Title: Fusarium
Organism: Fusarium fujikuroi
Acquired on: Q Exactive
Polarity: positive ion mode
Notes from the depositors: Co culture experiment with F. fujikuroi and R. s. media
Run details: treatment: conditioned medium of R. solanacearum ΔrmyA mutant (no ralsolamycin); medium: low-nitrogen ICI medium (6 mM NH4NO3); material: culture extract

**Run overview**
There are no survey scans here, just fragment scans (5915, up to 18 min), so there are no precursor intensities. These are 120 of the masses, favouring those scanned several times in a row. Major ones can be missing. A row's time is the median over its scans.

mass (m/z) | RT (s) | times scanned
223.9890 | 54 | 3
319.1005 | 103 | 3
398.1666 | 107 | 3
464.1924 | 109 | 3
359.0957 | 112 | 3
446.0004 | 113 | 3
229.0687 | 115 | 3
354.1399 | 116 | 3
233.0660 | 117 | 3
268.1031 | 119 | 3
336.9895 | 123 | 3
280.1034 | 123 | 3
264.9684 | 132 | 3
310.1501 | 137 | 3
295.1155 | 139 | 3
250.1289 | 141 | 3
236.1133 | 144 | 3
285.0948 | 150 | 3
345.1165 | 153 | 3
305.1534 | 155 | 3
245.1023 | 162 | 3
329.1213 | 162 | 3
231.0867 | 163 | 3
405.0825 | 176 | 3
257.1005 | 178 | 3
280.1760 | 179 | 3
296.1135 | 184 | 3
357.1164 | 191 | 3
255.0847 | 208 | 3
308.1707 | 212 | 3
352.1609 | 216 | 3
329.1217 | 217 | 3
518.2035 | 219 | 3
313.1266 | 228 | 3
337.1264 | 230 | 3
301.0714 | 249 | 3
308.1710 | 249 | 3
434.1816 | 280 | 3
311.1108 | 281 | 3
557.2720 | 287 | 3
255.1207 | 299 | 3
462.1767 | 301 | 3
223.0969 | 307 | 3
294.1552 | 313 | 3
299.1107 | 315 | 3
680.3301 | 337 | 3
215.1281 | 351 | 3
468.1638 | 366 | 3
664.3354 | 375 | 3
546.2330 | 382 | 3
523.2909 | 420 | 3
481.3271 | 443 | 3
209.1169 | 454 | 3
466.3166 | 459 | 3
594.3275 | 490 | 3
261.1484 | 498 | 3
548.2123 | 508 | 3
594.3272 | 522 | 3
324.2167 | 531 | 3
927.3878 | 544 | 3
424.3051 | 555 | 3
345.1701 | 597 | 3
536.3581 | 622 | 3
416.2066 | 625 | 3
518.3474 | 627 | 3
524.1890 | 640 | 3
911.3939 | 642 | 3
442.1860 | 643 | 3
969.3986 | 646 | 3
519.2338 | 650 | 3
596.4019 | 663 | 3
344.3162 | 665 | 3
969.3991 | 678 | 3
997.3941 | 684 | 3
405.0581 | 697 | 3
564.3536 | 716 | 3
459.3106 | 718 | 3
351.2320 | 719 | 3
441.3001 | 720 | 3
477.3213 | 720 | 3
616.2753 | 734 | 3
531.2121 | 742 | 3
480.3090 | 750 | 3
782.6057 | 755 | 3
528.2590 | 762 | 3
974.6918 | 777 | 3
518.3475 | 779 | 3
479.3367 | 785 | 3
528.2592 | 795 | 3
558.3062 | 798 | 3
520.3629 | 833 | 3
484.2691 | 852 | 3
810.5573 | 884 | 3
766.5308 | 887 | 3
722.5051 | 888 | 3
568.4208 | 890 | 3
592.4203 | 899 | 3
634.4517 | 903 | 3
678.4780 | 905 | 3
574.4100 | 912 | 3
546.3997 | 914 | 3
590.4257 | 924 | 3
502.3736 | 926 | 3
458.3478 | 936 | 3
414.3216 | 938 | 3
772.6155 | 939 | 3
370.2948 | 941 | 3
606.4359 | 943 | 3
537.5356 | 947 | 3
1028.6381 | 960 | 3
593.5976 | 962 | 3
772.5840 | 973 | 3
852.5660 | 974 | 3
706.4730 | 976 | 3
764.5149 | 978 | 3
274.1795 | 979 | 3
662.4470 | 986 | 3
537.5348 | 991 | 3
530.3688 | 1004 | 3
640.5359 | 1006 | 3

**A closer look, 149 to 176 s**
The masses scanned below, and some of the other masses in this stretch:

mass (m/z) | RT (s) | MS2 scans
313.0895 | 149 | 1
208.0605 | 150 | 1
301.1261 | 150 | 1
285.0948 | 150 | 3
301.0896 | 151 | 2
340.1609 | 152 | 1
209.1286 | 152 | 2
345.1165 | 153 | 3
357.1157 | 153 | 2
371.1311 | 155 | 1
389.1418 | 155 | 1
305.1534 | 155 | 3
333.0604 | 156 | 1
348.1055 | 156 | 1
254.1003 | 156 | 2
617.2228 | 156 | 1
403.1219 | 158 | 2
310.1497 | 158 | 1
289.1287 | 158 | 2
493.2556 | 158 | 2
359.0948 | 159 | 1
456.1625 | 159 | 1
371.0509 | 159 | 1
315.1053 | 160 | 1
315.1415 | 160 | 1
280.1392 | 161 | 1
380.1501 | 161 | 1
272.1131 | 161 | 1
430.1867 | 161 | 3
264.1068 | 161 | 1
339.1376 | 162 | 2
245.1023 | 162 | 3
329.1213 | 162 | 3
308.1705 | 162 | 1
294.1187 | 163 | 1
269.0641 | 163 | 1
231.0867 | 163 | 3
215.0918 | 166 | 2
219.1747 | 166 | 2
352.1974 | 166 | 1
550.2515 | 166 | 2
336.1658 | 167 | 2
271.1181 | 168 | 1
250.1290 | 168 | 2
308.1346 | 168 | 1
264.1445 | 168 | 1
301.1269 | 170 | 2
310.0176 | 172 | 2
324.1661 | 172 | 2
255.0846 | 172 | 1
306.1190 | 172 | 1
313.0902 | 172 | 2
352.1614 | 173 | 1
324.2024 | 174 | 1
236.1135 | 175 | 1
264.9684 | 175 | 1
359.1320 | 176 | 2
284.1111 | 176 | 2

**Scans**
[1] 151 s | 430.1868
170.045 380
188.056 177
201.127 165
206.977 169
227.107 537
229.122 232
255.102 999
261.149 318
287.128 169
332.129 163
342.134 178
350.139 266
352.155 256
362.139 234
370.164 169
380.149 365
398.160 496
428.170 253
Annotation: Reads as metal adduct ion.

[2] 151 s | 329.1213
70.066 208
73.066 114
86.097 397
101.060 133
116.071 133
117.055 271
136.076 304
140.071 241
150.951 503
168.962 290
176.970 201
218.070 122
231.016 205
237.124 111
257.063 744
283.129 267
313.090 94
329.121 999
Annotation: Reads as metal adduct ion.

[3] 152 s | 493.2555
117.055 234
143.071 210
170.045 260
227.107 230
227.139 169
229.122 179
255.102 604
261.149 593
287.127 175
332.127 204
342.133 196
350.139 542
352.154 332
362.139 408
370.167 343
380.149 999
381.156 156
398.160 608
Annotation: Fragments with one fitting formula: 143.071 C7H11O3+, 117.055 C5H9O3+.

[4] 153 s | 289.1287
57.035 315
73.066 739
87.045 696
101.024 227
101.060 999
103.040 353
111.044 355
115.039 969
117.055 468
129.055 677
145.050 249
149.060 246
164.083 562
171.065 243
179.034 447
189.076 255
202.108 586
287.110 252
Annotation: Fragments with one fitting formula: 129.055 C6H9O3+, 117.055 C5H9O3+, 115.039 C5H7O3+, 101.060 C5H9O2+, 87.045 C4H7O2+.

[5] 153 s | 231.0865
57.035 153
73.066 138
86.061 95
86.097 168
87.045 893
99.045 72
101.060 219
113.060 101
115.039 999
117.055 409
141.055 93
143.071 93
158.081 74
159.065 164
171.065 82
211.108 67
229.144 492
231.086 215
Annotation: Fragments with one fitting formula: 117.055 C5H9O3+, 115.039 C5H7O3+, 113.060 C6H9O2+, 101.060 C5H9O2+, 87.045 C4H7O2+.

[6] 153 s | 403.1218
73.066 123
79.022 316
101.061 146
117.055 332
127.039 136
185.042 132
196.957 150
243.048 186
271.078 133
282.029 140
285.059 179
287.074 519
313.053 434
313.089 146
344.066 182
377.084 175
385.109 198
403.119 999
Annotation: Fragments with one fitting formula: 127.039 C6H7O3+, 117.055 C5H9O3+, 101.061 C5H9O2+, 73.066 C4H9O+.

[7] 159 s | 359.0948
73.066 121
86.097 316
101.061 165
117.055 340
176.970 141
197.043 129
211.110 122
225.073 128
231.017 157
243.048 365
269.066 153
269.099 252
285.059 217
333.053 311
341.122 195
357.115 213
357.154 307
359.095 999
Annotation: Neutral losses: C6H10O5 to 197.043. Fragments with one fitting formula: 117.055 C5H9O3+, 101.061 C5H9O2+, 86.097 C5H12N+.

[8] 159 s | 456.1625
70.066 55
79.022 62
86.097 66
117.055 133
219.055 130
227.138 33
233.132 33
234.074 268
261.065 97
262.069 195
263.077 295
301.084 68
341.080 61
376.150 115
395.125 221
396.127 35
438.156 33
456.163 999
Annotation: Fragments with one fitting formula: 117.055 C5H9O3+, 86.097 C5H12N+.

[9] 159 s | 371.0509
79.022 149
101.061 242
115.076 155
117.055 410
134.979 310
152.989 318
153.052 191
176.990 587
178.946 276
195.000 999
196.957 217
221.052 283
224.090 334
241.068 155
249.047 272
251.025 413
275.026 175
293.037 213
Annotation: Fragments with one fitting formula: 117.055 C5H9O3+, 115.076 C6H11O2+, 101.061 C5H9O2+.

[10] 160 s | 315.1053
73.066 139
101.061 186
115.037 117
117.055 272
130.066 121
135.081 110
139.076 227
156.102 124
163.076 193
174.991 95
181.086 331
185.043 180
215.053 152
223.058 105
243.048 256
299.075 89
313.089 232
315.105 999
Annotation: Fragments with one fitting formula: 135.081 C9H11O+, 130.066 C9H8N+, 117.055 C5H9O3+, 101.061 C5H9O2+.

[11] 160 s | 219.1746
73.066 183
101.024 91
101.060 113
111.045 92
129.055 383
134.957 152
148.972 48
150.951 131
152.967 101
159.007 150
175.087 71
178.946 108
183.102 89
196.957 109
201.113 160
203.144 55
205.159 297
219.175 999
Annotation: Ion formula probably C15H23O+. This scan alone may not settle the call.

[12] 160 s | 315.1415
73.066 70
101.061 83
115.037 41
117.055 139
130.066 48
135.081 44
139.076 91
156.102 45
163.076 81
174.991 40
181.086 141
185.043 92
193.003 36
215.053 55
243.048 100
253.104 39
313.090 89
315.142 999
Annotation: Fragments with one fitting formula: 135.081 C9H11O+, 130.066 C9H8N+, 117.055 C5H9O3+, 101.061 C5H9O2+.

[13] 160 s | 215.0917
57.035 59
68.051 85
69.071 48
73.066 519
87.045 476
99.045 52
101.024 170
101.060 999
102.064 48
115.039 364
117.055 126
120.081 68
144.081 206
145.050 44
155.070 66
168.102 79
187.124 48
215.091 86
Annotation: Ion formula probably C10H15O5+. Possibly formed in the source.

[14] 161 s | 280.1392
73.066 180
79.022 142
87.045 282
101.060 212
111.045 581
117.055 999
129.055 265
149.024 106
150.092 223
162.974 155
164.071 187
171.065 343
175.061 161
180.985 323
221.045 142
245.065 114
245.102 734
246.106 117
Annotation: Ion formula probably C11H22NO7+. This scan alone may not settle the call.

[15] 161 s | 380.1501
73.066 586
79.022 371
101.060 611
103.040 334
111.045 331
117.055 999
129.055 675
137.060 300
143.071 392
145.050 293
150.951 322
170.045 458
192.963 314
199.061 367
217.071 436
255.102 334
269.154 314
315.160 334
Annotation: Fragments with one fitting formula: 143.071 C7H11O3+, 129.055 C6H9O3+, 117.055 C5H9O3+, 103.040 C4H7O3+, 101.060 C5H9O2+.

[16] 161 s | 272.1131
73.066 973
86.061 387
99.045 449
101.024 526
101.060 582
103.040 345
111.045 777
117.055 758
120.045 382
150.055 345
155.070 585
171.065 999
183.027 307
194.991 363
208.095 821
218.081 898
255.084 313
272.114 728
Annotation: [M+H]+ of C12H17NO6; a weak lead is O=C(O)c1ccccc1NCC(O)C(O)C(O)CO or something close to it.
Ranked candidates for C12H17NO6 [M+H]+:
O=C(O)c1ccccc1NCC(O)C(O)C(O)CO 0.36
something else 0.64

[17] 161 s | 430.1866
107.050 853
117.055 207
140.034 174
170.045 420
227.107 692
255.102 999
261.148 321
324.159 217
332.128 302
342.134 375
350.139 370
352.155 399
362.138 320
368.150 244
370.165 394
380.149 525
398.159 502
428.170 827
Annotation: Reads as metal adduct ion.

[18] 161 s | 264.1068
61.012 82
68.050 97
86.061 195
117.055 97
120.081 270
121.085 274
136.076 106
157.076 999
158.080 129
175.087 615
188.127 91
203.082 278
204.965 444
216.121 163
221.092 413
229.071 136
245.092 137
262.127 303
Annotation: Ion formula probably C10H18NO7+. This scan alone may not settle the call. Some main peaks are unassigned, so the spectrum may be mixed.

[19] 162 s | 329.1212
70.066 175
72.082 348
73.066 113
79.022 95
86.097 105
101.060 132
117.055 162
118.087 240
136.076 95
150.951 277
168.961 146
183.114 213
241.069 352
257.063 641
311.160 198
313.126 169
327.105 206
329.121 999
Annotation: Reads as metal adduct ion.

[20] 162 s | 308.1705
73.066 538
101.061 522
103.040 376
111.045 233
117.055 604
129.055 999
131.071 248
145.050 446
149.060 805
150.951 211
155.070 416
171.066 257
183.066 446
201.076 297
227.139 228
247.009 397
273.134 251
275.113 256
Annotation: Ion C13H26NO7+, likely [M+NH4]+ of C13H22O7; structure open.

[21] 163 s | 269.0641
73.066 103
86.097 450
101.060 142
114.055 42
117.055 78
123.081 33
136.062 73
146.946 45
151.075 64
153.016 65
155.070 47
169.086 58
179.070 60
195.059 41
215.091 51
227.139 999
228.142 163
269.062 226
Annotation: Fragments with one fitting formula: 117.055 C5H9O3+, 101.060 C5H9O2+.

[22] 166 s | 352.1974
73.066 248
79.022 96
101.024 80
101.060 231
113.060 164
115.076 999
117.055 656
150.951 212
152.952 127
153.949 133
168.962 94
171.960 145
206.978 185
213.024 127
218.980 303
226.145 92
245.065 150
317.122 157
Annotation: Fragments with one fitting formula: 117.055 C5H9O3+, 115.076 C6H11O2+, 113.060 C6H9O2+, 101.060 C5H9O2+, 101.024 C4H5O3+.

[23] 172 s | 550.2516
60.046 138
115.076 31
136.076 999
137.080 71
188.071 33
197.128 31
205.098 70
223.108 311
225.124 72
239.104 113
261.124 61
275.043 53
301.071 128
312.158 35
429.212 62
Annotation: Ion C25H36N5O9+, likely [M+H]+ of C25H35N5O9; structure open. Likely class: Polypeptides. This scan alone may not settle the call.
Ranked candidates for C25H35N5O9 [M+H]+:
CC(C)CC(NC(=O)C1CCC(=O)N1)C(=O)NC(CO)C(=O)NC(Cc1ccc(O)cc1)C(=O)NCC(=O)O (in silico) 0.10
CCC(C)C(NC(=O)C1CCC(=O)N1)C(=O)NC(CO)C(=O)NC(Cc1ccc(O)cc1)C(=O)NCC(=O)O (in silico) 0.03
something else 0.87

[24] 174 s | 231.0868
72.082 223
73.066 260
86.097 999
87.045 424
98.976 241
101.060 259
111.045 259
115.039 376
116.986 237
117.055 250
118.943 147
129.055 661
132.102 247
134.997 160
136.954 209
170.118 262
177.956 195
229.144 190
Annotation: Fragments with one fitting formula: 129.055 C6H9O3+, 115.039 C5H7O3+, 111.045 C6H7O2+, 101.060 C5H9O2+, 87.045 C4H7O2+.

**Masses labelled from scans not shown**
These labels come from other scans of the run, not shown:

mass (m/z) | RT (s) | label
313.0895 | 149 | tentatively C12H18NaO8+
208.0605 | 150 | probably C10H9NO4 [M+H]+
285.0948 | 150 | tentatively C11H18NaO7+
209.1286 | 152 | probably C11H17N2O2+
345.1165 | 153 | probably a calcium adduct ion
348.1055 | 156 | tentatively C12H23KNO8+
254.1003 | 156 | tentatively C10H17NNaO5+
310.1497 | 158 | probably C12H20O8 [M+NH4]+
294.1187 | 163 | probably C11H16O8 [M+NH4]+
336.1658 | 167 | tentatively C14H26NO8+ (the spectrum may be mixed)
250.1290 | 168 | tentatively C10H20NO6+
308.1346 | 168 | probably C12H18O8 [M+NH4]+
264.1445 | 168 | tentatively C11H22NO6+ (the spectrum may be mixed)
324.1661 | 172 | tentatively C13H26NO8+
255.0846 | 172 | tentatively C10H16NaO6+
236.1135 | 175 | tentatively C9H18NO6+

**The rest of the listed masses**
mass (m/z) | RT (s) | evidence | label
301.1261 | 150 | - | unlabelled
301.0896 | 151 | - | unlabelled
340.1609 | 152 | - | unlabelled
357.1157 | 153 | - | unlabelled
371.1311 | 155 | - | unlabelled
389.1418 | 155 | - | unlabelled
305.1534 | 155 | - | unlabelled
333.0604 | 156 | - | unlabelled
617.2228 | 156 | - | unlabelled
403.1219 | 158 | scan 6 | unlabelled
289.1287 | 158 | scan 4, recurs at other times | unlabelled (perhaps background, or a peak's tail)
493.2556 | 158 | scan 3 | unlabelled
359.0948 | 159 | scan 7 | unlabelled
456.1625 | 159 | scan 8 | unlabelled
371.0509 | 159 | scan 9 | unlabelled
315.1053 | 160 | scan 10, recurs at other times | unlabelled (perhaps background, or a peak's tail)
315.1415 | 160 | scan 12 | unlabelled
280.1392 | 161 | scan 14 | tentatively C11H22NO7+
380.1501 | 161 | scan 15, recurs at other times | unlabelled (perhaps background, or a peak's tail)
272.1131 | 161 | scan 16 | tentatively O=C(O)c1ccccc1NCC(O)C(O)C(O)CO or an isomer, C12H17NO6 [M+H]+
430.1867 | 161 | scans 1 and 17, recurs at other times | probably a metal adduct ion (perhaps background, or a peak's tail)
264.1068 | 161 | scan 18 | tentatively C10H18NO7+ (the spectrum may be mixed)
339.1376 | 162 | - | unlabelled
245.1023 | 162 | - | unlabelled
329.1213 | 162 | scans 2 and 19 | probably a metal adduct ion
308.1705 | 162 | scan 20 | probably C13H22O7 [M+NH4]+
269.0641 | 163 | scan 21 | unlabelled
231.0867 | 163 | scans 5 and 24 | unlabelled
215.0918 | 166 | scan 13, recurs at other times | tentatively C10H15O5+ (perhaps background, or a peak's tail)
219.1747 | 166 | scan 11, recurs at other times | tentatively C15H23O+ (perhaps background, or a peak's tail)
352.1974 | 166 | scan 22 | unlabelled
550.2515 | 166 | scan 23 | probably C25H35N5O9 [M+H]+
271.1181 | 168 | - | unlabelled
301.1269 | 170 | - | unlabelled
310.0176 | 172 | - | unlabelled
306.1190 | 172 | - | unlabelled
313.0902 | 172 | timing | probably [M+Na]+ of the molecule that gives 308.1346 (C12H18O8)
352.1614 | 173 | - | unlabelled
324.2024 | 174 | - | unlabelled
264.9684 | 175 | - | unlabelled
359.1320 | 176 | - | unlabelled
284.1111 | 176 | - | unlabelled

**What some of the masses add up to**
- At 168 s, 2 masses probably come from one molecule, C12H18O8: 308.1346 [M+NH4]+ and 313.0902 [M+Na]+.